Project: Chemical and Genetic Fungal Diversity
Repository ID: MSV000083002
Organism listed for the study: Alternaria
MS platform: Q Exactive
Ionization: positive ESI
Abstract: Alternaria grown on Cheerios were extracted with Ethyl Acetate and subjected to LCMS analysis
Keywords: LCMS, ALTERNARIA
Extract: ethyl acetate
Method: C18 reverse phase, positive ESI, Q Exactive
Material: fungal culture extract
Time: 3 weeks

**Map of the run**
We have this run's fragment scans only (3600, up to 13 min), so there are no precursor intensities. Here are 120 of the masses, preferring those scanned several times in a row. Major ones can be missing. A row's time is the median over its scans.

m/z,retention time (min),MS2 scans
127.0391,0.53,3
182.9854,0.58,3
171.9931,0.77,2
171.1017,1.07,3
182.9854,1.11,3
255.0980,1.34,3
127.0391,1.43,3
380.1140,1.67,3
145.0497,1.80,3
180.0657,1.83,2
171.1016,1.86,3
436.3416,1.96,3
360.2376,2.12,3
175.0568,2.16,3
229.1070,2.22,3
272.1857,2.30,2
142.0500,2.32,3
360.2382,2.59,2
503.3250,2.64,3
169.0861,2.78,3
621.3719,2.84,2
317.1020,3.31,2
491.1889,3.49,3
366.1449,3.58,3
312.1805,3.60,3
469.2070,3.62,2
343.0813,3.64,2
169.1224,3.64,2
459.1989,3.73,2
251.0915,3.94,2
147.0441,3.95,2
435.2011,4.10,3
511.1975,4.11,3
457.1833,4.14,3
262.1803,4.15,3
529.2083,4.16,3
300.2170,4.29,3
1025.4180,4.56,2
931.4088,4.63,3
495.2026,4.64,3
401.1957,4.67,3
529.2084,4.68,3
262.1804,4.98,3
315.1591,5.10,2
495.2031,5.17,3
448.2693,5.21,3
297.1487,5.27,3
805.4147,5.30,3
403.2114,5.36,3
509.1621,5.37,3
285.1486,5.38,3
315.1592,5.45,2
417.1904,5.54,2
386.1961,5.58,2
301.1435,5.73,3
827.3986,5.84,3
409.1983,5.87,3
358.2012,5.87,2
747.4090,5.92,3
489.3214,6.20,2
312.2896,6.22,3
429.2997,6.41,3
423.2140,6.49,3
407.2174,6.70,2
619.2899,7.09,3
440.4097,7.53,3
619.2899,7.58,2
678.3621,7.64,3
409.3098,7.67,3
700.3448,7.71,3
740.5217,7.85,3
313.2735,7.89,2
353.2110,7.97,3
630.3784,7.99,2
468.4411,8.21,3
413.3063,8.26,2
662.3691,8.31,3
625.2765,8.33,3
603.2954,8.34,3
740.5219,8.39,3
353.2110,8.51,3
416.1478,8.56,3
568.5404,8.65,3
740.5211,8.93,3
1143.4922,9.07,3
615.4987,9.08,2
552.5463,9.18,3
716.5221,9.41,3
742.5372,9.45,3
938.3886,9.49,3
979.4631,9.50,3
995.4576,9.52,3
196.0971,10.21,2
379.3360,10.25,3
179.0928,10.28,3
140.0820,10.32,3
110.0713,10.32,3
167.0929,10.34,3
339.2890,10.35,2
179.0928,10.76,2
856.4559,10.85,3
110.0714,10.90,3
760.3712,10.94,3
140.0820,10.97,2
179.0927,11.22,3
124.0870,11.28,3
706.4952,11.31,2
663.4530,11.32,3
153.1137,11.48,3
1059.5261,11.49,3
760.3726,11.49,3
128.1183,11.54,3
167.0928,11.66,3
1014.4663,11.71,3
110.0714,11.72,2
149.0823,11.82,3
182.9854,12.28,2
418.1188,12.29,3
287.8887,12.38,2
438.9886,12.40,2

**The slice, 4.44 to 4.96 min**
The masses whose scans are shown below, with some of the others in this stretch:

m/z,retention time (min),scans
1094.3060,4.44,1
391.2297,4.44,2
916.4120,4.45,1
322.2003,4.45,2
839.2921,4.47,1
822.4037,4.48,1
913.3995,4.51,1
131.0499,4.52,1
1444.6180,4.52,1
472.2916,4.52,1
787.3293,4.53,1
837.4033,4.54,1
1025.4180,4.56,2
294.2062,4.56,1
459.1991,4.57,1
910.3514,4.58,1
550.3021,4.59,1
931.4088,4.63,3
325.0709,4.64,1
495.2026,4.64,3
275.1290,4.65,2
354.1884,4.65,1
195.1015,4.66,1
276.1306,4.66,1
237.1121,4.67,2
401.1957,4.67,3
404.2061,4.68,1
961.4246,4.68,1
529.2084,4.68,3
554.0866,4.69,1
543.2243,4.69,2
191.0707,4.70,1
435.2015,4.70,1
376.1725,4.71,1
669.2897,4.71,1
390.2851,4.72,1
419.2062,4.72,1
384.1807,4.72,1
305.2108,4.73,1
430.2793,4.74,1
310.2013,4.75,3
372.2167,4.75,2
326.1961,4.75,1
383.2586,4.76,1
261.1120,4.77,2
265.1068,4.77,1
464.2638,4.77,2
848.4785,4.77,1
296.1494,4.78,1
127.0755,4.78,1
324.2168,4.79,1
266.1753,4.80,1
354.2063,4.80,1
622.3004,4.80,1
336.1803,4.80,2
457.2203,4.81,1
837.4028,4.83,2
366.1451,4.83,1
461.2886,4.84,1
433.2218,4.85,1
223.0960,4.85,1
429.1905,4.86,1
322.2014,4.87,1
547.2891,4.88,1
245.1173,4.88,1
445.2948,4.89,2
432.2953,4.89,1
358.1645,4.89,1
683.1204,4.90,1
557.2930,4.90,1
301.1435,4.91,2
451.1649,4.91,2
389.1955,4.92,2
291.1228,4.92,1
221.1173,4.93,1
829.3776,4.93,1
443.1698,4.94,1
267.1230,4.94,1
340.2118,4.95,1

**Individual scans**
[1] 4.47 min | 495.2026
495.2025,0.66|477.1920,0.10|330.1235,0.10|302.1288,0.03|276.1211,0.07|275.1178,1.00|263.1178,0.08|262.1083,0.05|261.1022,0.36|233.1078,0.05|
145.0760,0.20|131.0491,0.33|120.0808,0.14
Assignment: Likely formula C29H26N4O4 ([M+H]+, ion C29H27N4O4+). Likely class: Carboxylic acids and derivatives.
Fragment ions: m/z 120.0808 C8H10N+; m/z 131.0491 C9H7O+; m/z 145.0760 C9H9N2+; m/z 233.1078 C16H13N2+; m/z 261.1022 C17H13N2O+; m/z 263.1178 C17H15N2O+; m/z 275.1178 C18H15N2O+; m/z 330.1235 C20H16N3O2+ (C9H11NO2 lost); m/z 477.1920 C29H25N4O3+ (H2O lost); m/z 495.2025 C29H27N4O4+ precursor

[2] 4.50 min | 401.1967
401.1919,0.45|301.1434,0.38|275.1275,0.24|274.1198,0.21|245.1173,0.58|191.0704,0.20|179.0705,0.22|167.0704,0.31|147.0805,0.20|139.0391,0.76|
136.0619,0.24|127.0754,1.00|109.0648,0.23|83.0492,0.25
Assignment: Ion formula C23H29O6+; adduct and structure open.
Fragment ions: m/z 83.0492 C5H7O+; m/z 109.0648 C7H9O+; m/z 127.0754 C7H11O2+; m/z 139.0391 C7H7O3+; m/z 147.0805 C10H11O+; m/z 167.0704 C9H11O3+; m/z 179.0705 C10H11O3+; m/z 191.0704 C11H11O3+; m/z 245.1173 C15H17O3+ (C8H12O3 lost); m/z 274.1198 C16H18O4+•; m/z 275.1275 C16H19O4+ (C7H10O2 lost); m/z 301.1434 C18H21O4+ (C5H8O2 lost); m/z 401.1919 C23H29O6+ precursor

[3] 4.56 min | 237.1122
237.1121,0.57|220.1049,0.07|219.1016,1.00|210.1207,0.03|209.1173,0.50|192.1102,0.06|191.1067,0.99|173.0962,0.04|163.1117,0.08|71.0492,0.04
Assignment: Likely formula C13H16O4 ([M+H]+, ion C13H17O4+).
Fragment ions: m/z 163.1117 C11H15O+ (C2H2O3 lost); m/z 173.0962 C12H13O+ (CH2O2 + H2O lost); m/z 191.1067 C12H15O2+ (CH2O2 lost); m/z 209.1173 C12H17O3+ (CO lost); m/z 219.1016 C13H15O3+ (H2O lost); m/z 237.1121 C13H17O4+ precursor

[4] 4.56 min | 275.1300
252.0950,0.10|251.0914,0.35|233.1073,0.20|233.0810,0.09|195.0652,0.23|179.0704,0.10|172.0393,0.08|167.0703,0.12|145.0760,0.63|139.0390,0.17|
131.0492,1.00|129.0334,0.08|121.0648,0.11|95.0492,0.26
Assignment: Fragments with one fitting formula: 145.0760 C9H9N2+, 95.0492 C6H7O+.

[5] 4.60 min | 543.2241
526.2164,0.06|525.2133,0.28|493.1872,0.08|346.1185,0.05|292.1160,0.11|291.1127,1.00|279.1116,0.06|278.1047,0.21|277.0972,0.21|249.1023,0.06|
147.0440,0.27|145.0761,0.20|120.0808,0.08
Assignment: Best ion formula, uncertain: C30H31N4O6+.
Fragment ions: m/z 120.0808 C8H10N+; m/z 145.0761 C9H9N2+; m/z 147.0440 C9H7O2+; m/z 249.1023 C16H13N2O+; m/z 277.0972 C17H13N2O2+; m/z 278.1047 C17H14N2O2+•; m/z 291.1127 C18H15N2O2+; m/z 346.1185 C20H16N3O3+ (C10H15NO3 lost); m/z 493.1872 C29H25N4O4+; m/z 525.2133 C30H29N4O5+ (H2O lost)

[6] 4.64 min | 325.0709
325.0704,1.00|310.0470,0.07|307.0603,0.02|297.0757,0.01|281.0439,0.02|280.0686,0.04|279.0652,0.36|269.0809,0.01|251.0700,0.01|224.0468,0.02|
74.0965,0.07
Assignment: Likely formula C18H12O6 ([M+H]+, ion C18H13O6+).
Fragment ions: m/z 279.0652 C17H11O4+ (CH2O2 lost); m/z 281.0439 C16H9O5+ (C2H4O lost); m/z 307.0603 C18H11O5+ (H2O lost); m/z 310.0470 C17H10O6+•; m/z 325.0704 C18H13O6+ precursor

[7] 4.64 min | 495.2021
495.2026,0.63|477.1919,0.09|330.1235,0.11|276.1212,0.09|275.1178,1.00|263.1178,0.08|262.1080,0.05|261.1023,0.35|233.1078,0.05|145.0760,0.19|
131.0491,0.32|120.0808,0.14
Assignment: Likely formula C29H26N4O4 ([M+H]+, ion C29H27N4O4+). Likely class: Carboxylic acids and derivatives.
Fragment ions: m/z 120.0808 C8H10N+; m/z 131.0491 C9H7O+; m/z 145.0760 C9H9N2+; m/z 233.1078 C16H13N2+; m/z 261.1023 C17H13N2O+; m/z 263.1178 C17H15N2O+; m/z 275.1178 C18H15N2O+; m/z 330.1235 C20H16N3O2+ (C9H11NO2 lost); m/z 477.1919 C29H25N4O3+ (H2O lost); m/z 495.2026 C29H27N4O4+ precursor

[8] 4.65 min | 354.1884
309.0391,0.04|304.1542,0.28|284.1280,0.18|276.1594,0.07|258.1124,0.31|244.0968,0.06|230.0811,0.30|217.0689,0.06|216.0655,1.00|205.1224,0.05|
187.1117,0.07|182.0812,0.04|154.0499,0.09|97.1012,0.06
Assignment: Fragments with one fitting formula: 154.0499 C7H8NO3+, 97.1012 C7H13+.

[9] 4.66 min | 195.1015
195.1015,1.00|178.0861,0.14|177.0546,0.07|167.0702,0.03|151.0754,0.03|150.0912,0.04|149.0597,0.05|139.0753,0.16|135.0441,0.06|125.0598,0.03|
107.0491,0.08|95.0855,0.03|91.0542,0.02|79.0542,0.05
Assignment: Ion formula C11H15O3+; adduct and structure open.
Candidates for C11H14O3 [M+H]+, with the chance of each: 0.11 Methoxyeugenol, C=CCc1cc(OC)c(O)c(OC)c1; 0.89 not listed
Fragment ions: m/z 79.0542 C6H7+ (C5H8O3 lost); m/z 91.0542 C7H7+ (C4H8O3 lost); m/z 95.0855 C7H11+ (C4H4O3 lost); m/z 107.0491 C7H7O+ (C4H8O2 lost); m/z 125.0598 C7H9O2+ (C4H6O lost); m/z 135.0441 C8H7O2+ (C3H8O lost); m/z 139.0753 C8H11O2+ (C3H4O lost); m/z 149.0597 C9H9O2+ (C2H6O lost); m/z 151.0754 C9H11O2+ (C2H4O lost); m/z 167.0702 C9H11O3+ (C2H4 lost); m/z 195.1015 C11H15O3+ precursor

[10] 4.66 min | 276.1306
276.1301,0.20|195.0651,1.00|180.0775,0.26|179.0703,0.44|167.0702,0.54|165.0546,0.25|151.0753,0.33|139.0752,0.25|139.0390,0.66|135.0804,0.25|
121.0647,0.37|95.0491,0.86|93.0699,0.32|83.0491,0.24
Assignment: Best ion formula, uncertain: C16H19O4+. The selected precursor is its M+1 isotope peak.

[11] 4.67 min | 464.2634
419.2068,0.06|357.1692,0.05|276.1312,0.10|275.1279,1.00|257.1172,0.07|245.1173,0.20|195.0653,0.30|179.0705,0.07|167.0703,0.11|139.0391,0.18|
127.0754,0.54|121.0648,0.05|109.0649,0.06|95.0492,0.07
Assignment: Likely formula C25H34O7 ([M+NH4]+, ion C25H38NO7+).
Fragment ions: m/z 95.0492 C6H7O+; m/z 109.0649 C7H9O+; m/z 121.0648 C8H9O+; m/z 127.0754 C7H11O2+; m/z 139.0391 C7H7O3+; m/z 167.0703 C9H11O3+; m/z 179.0705 C10H11O3+; m/z 195.0653 C10H11O4+; m/z 245.1173 C15H17O3+; m/z 257.1172 C16H17O3+; m/z 275.1279 C16H19O4+ (C9H19NO3 lost); m/z 419.2068 C23H31O7+ (C2H7N lost)

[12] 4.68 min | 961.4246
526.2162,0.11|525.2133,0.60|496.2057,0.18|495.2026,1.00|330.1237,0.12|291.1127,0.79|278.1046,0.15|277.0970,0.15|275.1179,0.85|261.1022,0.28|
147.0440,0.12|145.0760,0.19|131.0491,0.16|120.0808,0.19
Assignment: Fragments with one fitting formula: 145.0760 C9H9N2+, 120.0808 C8H10N+. Often a marker: 120.0808 (phenylalanine immonium); isomers are possible.

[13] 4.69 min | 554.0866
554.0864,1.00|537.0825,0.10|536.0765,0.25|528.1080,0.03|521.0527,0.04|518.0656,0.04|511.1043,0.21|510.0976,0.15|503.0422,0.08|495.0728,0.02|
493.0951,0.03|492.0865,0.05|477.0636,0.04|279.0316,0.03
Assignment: Precursor loses H2O to 536.0765, 2 H2O to 518.0656, CO2 to 510.0976.

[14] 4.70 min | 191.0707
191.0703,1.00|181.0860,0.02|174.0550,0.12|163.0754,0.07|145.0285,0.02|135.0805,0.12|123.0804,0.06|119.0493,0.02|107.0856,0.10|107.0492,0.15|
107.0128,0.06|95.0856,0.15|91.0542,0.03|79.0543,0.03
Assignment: Ion formula C11H11O3+; adduct and structure open.
Candidates, with the chance of each: 0.14 Ethyl caffeate, CCOC(=O)C=Cc1ccc(O)c(O)c1 as [M+H-H2O]+; 0.03 Methyl ferulate, COC(=O)C=Cc1ccc(O)c(OC)c1 as [M+H-H2O]+; 0.03 Butyl gallate, CCCCOC(=O)c1cc(O)c(O)c(O)c1 as [M+H-2H2O]+; 0.03 Altechromone A, Cc1cc(=O)c2c(C)cc(O)cc2o1 as [M+H]+; 0.77 not listed
Fragment ions: m/z 79.0543 C6H7+ (C5H4O3 lost); m/z 91.0542 C7H7+ (C4H4O3 lost); m/z 107.0492 C7H7O+ (C4H4O2 lost); m/z 107.0856 C8H11+ (C3O3 lost); m/z 119.0493 C8H7O+ (C3H4O2 lost); m/z 135.0805 C9H11O+ (C2O2 lost); m/z 145.0285 C9H5O2+ (C2H6O lost); m/z 163.0754 C10H11O2+ (CO lost); m/z 191.0703 C11H11O3+ precursor

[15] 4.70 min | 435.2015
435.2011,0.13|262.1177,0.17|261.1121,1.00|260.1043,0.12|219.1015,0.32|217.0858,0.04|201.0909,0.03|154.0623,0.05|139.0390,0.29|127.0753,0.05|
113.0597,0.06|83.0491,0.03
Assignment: Likely formula C23H30O8 ([M+H]+, ion C23H31O8+).
Candidates for C23H30O8 [M+H]+, with the chance of each: 0.34 Aurovertin F, COc1cc(=O)oc(C=CC=CC=CC2OC3(C)C(C(C)O)OC(C)(C2O)C3O)c1C; 0.08 Citreoviridin H, COc1cc(=O)oc(C=CC=CC=CC(C)(O)C(=O)C2(C)OC(C)C(C)(O)C2O)c1C; 0.58 not listed
Fragment ions: m/z 113.0597 C6H9O2+; m/z 127.0753 C7H11O2+; m/z 139.0390 C7H7O3+; m/z 219.1015 C13H15O3+; m/z 260.1043 C15H16O4+•; m/z 261.1121 C15H17O4+ (C8H14O4 lost); m/z 435.2011 C23H31O8+ precursor

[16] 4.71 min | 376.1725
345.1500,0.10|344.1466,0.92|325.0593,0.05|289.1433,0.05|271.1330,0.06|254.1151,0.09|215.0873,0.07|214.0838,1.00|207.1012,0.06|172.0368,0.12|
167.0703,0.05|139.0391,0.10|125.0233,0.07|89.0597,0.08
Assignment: Precursor loses CH4O to 344.1466. Fragments with one fitting formula: 139.0391 C7H7O3+, 125.0233 C6H5O3+, 89.0597 C4H9O2+.

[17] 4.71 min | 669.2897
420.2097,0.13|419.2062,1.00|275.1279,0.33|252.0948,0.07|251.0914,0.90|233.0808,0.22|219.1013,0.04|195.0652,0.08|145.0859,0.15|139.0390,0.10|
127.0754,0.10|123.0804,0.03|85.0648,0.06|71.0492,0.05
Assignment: Best ion formula, uncertain: C36H45O12+.
Fragment ions: m/z 71.0492 C4H7O+; m/z 85.0648 C5H9O+; m/z 127.0754 C7H11O2+; m/z 139.0390 C7H7O3+; m/z 145.0859 C7H13O3+; m/z 195.0652 C10H11O4+; m/z 219.1013 C13H15O3+; m/z 233.0808 C13H13O4+; m/z 251.0914 C13H15O5+; m/z 275.1279 C16H19O4+; m/z 419.2062 C23H31O7+

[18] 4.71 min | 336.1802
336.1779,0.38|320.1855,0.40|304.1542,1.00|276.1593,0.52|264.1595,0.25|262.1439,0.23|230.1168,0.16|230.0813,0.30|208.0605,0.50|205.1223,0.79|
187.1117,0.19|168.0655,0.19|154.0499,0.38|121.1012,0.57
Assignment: Best ion formula, uncertain: C18H26NO5+.
Fragment ions: m/z 121.1012 C9H13+; m/z 154.0499 C7H8NO3+ (C11H18O2 lost); m/z 168.0655 C8H10NO3+ (C10H16O2 lost); m/z 187.1117 C13H15O+ (C5H11NO4 lost); m/z 205.1223 C13H17O2+ (C5H9NO3 lost); m/z 208.0605 C10H10NO4+ (C8H16O lost); m/z 230.1168 C14H16NO2+ (C4H10O3 lost); m/z 262.1439 C15H20NO3+ (C3H6O2 lost); m/z 264.1595 C15H22NO3+ (C3H4O2 lost); m/z 276.1593 C16H22NO3+ (C2H4O2 lost); m/z 304.1542 C17H22NO4+ (CH4O lost); m/z 336.1779 C18H26NO5+ precursor

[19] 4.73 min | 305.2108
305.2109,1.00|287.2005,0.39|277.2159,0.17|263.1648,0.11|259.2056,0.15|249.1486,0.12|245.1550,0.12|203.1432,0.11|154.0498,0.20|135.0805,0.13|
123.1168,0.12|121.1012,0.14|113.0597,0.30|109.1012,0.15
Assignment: Ion formula C19H29O3+; adduct and structure open.
Fragment ions: m/z 109.1012 C8H13+ (C11H16O3 lost); m/z 113.0597 C6H9O2+ (C13H20O lost); m/z 121.1012 C9H13+ (C10H16O3 lost); m/z 123.1168 C9H15+ (C10H14O3 lost); m/z 135.0805 C9H11O+ (C10H18O2 lost); m/z 203.1432 C14H19O+ (C5H10O2 lost); m/z 249.1486 C15H21O3+ (C4H8 lost); m/z 259.2056 C18H27O+ (CH2O2 lost); m/z 263.1648 C16H23O3+ (C3H6 lost); m/z 277.2159 C18H29O2+ (CO lost); m/z 287.2005 C19H27O2+ (H2O lost); m/z 305.2109 C19H29O3+ precursor

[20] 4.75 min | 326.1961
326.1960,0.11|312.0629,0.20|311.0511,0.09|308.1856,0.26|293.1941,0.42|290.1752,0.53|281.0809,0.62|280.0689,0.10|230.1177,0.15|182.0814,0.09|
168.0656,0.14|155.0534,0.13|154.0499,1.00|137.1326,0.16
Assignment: Best ion formula, uncertain: C17H28NO5+.
Fragment ions: m/z 137.1326 C10H17+ (C7H11NO5 lost); m/z 154.0499 C7H8NO3+ (C10H20O2 lost); m/z 168.0656 C8H10NO3+ (C9H18O2 lost); m/z 182.0814 C9H12NO3+ (C8H16O2 lost); m/z 230.1177 C14H16NO2+; m/z 290.1752 C17H24NO3+ (2 H2O lost); m/z 308.1856 C17H26NO4+ (H2O lost); m/z 326.1960 C17H28NO5+ precursor

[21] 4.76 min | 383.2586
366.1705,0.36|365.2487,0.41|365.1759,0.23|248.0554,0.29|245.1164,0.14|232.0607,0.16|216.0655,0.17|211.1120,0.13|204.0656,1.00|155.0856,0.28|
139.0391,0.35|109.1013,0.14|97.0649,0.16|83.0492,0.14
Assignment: Best ion formula, uncertain: C25H35O3+.

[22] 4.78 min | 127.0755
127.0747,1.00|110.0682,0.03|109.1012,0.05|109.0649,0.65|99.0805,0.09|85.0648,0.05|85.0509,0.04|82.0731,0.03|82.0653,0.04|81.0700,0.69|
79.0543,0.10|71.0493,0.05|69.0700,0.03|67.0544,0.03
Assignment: Ion formula C7H11O2+; adduct and structure open.
Fragment ions: m/z 71.0493 C4H7O+ (C3H4O lost); m/z 79.0543 C6H7+ (CH4O2 lost); m/z 81.0700 C6H9+ (CH2O2 lost); m/z 85.0648 C5H9O+ (C2H2O lost); m/z 99.0805 C6H11O+ (CO lost); m/z 109.0649 C7H9O+ (H2O lost); m/z 127.0747 C7H11O2+ precursor

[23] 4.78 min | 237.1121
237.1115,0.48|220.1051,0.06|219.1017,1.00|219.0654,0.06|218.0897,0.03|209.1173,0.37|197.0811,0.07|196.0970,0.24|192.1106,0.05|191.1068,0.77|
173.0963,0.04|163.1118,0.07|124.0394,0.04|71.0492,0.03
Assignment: Likely formula C13H16O4 ([M+H]+, ion C13H17O4+).
Fragment ions: m/z 163.1118 C11H15O+ (C2H2O3 lost); m/z 173.0963 C12H13O+ (CH2O2 + H2O lost); m/z 191.1068 C12H15O2+ (CH2O2 lost); m/z 197.0811 C10H13O4+ (C3H4 lost); m/z 209.1173 C12H17O3+ (CO lost); m/z 219.1017 C13H15O3+ (H2O lost); m/z 237.1115 C13H17O4+ precursor

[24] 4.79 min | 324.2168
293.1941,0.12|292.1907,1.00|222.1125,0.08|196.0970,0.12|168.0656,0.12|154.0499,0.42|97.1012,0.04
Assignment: Likely formula C18H29NO4 ([M+H]+, ion C18H30NO4+).
Fragment ions: m/z 97.1012 C7H13+; m/z 154.0499 C7H8NO3+ (C11H22O lost); m/z 168.0656 C8H10NO3+ (C10H20O lost); m/z 196.0970 C10H14NO3+ (C8H16O lost); m/z 222.1125 C12H16NO3+ (C6H14O lost); m/z 292.1907 C17H26NO3+ (CH4O lost)

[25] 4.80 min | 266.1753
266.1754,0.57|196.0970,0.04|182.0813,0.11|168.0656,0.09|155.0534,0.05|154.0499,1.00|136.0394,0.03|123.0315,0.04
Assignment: Likely formula C15H23NO3 ([M+H]+, ion C15H24NO3+).
Fragment ions: m/z 154.0499 C7H8NO3+ (C8H16 lost); m/z 168.0656 C8H10NO3+ (C7H14 lost); m/z 182.0813 C9H12NO3+ (C6H12 lost); m/z 196.0970 C10H14NO3+ (C5H10 lost); m/z 266.1754 C15H24NO3+ precursor

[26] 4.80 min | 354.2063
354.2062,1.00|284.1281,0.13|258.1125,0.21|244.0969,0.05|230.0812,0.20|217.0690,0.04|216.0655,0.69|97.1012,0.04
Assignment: C22H27NO3, [M+H]+, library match (level 2). SMILES CC1CC(C)C2c3c(c(-c4ccc(O)cc4)c[nH]c3=O)OC(C)C2(C)C1.
Fragment ions: m/z 216.0655 C12H10NO3+ (C10H18 lost); m/z 230.0812 C13H12NO3+ (C9H16 lost); m/z 244.0969 C14H14NO3+ (C8H14 lost); m/z 258.1125 C15H16NO3+ (C7H12 lost); m/z 284.1281 C17H18NO3+ (C5H10 lost); m/z 354.2062 C22H28NO3+ precursor

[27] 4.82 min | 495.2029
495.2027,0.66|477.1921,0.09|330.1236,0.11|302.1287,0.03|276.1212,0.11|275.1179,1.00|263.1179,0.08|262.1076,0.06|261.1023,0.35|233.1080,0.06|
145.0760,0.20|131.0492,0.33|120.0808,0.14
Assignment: Likely formula C29H26N4O4 ([M+H]+, ion C29H27N4O4+).
Fragment ions: m/z 120.0808 C8H10N+; m/z 131.0492 C9H7O+; m/z 145.0760 C9H9N2+; m/z 233.1080 C16H13N2+; m/z 261.1023 C17H13N2O+; m/z 263.1179 C17H15N2O+; m/z 275.1179 C18H15N2O+; m/z 330.1236 C20H16N3O2+ (C9H11NO2 lost); m/z 477.1921 C29H25N4O3+ (H2O lost); m/z 495.2027 C29H27N4O4+ precursor

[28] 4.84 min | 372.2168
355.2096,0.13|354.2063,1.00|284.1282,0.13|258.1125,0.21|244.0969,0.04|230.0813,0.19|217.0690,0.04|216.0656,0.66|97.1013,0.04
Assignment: Ion formula C22H30NO4+; adduct and structure open.
Fragment ions: m/z 216.0656 C12H10NO3+ (C10H20O lost); m/z 230.0813 C13H12NO3+ (C9H18O lost); m/z 258.1125 C15H16NO3+ (C7H14O lost); m/z 284.1282 C17H18NO3+ (C5H12O lost); m/z 354.2063 C22H28NO3+ (H2O lost)

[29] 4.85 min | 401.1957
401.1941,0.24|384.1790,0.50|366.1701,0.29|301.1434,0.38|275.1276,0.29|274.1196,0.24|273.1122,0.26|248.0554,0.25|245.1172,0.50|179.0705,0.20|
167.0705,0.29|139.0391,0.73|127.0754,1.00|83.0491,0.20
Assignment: Ion formula C23H29O6+; adduct and structure open.
Fragment ions: m/z 83.0491 C5H7O+; m/z 127.0754 C7H11O2+; m/z 139.0391 C7H7O3+; m/z 167.0705 C9H11O3+; m/z 179.0705 C10H11O3+; m/z 245.1172 C15H17O3+ (C8H12O3 lost); m/z 273.1122 C16H17O4+ (C7H12O2 lost); m/z 274.1196 C16H18O4+•; m/z 275.1276 C16H19O4+ (C7H10O2 lost); m/z 301.1434 C18H21O4+ (C5H8O2 lost); m/z 401.1941 C23H29O6+ precursor

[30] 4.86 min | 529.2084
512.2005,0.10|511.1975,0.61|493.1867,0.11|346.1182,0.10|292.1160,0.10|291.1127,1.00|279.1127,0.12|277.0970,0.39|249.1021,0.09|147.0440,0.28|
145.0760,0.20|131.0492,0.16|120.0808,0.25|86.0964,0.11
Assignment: Likely formula C29H28N4O6 ([M+H]+, ion C29H29N4O6+).
Fragment ions: m/z 86.0964 C5H12N+; m/z 120.0808 C8H10N+; m/z 131.0492 C9H7O+; m/z 145.0760 C9H9N2+; m/z 147.0440 C9H7O2+; m/z 249.1021 C16H13N2O+; m/z 277.0970 C17H13N2O2+; m/z 279.1127 C17H15N2O2+; m/z 291.1127 C18H15N2O2+; m/z 346.1182 C20H16N3O3+ (C9H13NO3 lost); m/z 493.1867 C29H25N4O4+ (2 H2O lost); m/z 511.1975 C29H27N4O5+ (H2O lost)

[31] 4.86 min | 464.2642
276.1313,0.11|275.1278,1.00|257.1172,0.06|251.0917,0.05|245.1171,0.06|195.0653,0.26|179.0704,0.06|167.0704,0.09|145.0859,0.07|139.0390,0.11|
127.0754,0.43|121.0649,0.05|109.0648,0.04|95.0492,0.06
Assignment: Likely formula C25H34O7 ([M+NH4]+, ion C25H38NO7+).
Fragment ions: m/z 95.0492 C6H7O+; m/z 109.0648 C7H9O+; m/z 121.0649 C8H9O+; m/z 127.0754 C7H11O2+; m/z 139.0390 C7H7O3+; m/z 145.0859 C7H13O3+; m/z 167.0704 C9H11O3+; m/z 179.0704 C10H11O3+; m/z 195.0653 C10H11O4+; m/z 245.1171 C15H17O3+; m/z 251.0917 C13H15O5+; m/z 257.1172 C16H17O3+; m/z 275.1278 C16H19O4+ (C9H19NO3 lost)

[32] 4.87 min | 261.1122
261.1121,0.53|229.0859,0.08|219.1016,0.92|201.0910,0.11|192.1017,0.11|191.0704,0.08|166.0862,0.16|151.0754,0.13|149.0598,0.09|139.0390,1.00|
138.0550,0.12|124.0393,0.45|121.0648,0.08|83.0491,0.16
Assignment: Tentatively Citreopyrone D, COc1cc(=O)oc(C=CC=CC=CC(C)=O)c1C or a related isomer (C15H16O4, [M+H]+). Likely class: Pyrans.
Candidates for C15H16O4 [M+H]+, with the chance of each: 0.39 Citreopyrone D, COc1cc(=O)oc(C=CC=CC=CC(C)=O)c1C; 0.61 not listed
Fragment ions: m/z 83.0491 C5H7O+ (C10H10O3 lost); m/z 121.0648 C8H9O+ (C7H8O3 lost); m/z 139.0390 C7H7O3+ (C8H10O lost); m/z 149.0598 C9H9O2+ (C6H8O2 lost); m/z 151.0754 C9H11O2+ (C6H6O2 lost); m/z 191.0704 C11H11O3+ (C4H6O lost); m/z 201.0910 C13H13O2+ (C2H4O2 lost); m/z 219.1016 C13H15O3+ (C2H2O lost); m/z 229.0859 C14H13O3+ (CH4O lost); m/z 261.1121 C15H17O4+ precursor

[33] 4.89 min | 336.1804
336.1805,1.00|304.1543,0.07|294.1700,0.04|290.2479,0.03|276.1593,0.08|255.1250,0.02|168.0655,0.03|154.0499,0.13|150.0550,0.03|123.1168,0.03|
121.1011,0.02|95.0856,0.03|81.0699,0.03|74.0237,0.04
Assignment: Likely formula C18H25NO5 ([M+H]+, ion C18H26NO5+).
Fragment ions: m/z 74.0237 C2H4NO2+; m/z 81.0699 C6H9+; m/z 95.0856 C7H11+; m/z 121.1011 C9H13+; m/z 123.1168 C9H15+; m/z 150.0550 C8H8NO2+ (C10H18O3 lost); m/z 154.0499 C7H8NO3+ (C11H18O2 lost); m/z 168.0655 C8H10NO3+ (C10H16O2 lost); m/z 255.1250 C16H17NO2+•; m/z 276.1593 C16H22NO3+ (C2H4O2 lost); m/z 294.1700 C16H24NO4+ (C2H2O lost); m/z 304.1543 C17H22NO4+ (CH4O lost); m/z 336.1805 C18H26NO5+ precursor

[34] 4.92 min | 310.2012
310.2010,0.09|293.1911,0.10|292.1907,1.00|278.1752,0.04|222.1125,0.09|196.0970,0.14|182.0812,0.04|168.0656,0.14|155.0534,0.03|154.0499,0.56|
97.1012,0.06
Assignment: Likely formula C17H27NO4 ([M+H]+, ion C17H28NO4+).
Candidates for C17H27NO4 [M+H]+, with the chance of each: 0.49 COn1ccc(O)c(C2C(C)CC(C)CC(C)(O)C2C)c1=O; 0.03 CCC1C(c2c(O)ccn(O)c2=O)C(C)CC(C)CC1(C)O (in silico); 0.48 not listed
Fragment ions: m/z 97.1012 C7H13+; m/z 154.0499 C7H8NO3+ (C10H20O lost); m/z 168.0656 C8H10NO3+ (C9H18O lost); m/z 196.0970 C10H14NO3+ (C7H14O lost); m/z 222.1125 C12H16NO3+ (C5H12O lost); m/z 278.1752 C16H24NO3+ (CH4O lost); m/z 292.1907 C17H26NO3+ (H2O lost); m/z 310.2010 C17H28NO4+ precursor

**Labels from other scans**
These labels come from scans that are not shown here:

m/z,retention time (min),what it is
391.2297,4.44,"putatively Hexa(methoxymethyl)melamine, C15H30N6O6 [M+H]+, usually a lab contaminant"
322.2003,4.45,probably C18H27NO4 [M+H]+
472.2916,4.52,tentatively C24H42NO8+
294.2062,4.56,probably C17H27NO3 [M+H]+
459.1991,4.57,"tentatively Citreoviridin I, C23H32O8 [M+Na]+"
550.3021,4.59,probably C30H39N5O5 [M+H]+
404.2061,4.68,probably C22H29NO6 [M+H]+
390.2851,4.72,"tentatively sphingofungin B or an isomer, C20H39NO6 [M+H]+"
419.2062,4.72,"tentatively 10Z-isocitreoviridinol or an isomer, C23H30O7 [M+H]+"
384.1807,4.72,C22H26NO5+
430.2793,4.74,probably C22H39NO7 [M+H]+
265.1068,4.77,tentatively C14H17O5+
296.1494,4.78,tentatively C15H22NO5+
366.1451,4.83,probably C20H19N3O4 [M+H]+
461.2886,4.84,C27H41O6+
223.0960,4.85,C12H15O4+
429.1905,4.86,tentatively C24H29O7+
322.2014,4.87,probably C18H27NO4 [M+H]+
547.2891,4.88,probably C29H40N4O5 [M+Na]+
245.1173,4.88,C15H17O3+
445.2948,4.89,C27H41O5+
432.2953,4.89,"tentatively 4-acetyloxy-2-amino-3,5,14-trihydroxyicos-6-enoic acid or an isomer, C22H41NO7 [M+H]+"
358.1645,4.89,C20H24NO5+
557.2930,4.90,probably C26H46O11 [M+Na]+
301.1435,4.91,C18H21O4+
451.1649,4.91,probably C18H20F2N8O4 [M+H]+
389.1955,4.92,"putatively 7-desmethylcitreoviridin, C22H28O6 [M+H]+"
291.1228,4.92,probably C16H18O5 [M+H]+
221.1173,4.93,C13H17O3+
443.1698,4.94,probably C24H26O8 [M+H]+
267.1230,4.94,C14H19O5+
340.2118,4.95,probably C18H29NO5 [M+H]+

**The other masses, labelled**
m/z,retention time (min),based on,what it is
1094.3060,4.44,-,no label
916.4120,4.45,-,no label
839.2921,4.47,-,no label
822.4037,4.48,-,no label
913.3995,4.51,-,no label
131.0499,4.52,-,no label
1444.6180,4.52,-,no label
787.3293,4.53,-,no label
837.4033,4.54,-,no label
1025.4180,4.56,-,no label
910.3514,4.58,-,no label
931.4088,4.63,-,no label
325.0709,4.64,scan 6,probably C18H12O6 [M+H]+
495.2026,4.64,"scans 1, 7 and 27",probably C29H26N4O4 [M+H]+
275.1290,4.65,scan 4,no label
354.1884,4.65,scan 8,no label
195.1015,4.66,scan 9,C11H15O3+
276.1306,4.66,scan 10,perhaps an isotope peak of C16H19O4+
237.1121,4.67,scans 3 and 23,probably C13H16O4 [M+H]+
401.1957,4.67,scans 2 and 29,C23H29O6+
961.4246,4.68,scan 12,no label
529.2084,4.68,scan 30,probably C29H28N4O6 [M+H]+
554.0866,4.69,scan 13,no label
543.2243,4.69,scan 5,tentatively C30H31N4O6+
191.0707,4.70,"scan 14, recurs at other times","C11H11O3+ (perhaps background, or a peak's tail)"
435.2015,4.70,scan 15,probably C23H30O8 [M+H]+
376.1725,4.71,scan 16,no label
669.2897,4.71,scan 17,tentatively C36H45O12+
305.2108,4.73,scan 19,C19H29O3+
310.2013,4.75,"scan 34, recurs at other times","probably C17H27NO4 [M+H]+ (perhaps background, or a peak's tail)"
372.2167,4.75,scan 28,C22H30NO4+
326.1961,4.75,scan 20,tentatively C17H28NO5+
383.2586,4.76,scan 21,tentatively C25H35O3+
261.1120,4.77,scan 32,"tentatively Citreopyrone D or an isomer, C15H16O4 [M+H]+"
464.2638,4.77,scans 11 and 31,probably C25H34O7 [M+NH4]+
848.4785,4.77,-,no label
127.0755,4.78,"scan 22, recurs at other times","C7H11O2+ (perhaps background, or a peak's tail)"
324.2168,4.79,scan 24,probably C18H29NO4 [M+H]+
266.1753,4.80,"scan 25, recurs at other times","probably C15H23NO3 [M+H]+ (perhaps background, or a peak's tail)"
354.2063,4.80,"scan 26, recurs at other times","putatively CC1CC(C)C2c3c(c(-c4ccc(O)cc4)c[nH]c3=O)OC(C)C2(C)C1, C22H27NO3 [M+H]+ (perhaps background, or a peak's tail)"
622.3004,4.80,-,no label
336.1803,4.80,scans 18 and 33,probably C18H25NO5 [M+H]+
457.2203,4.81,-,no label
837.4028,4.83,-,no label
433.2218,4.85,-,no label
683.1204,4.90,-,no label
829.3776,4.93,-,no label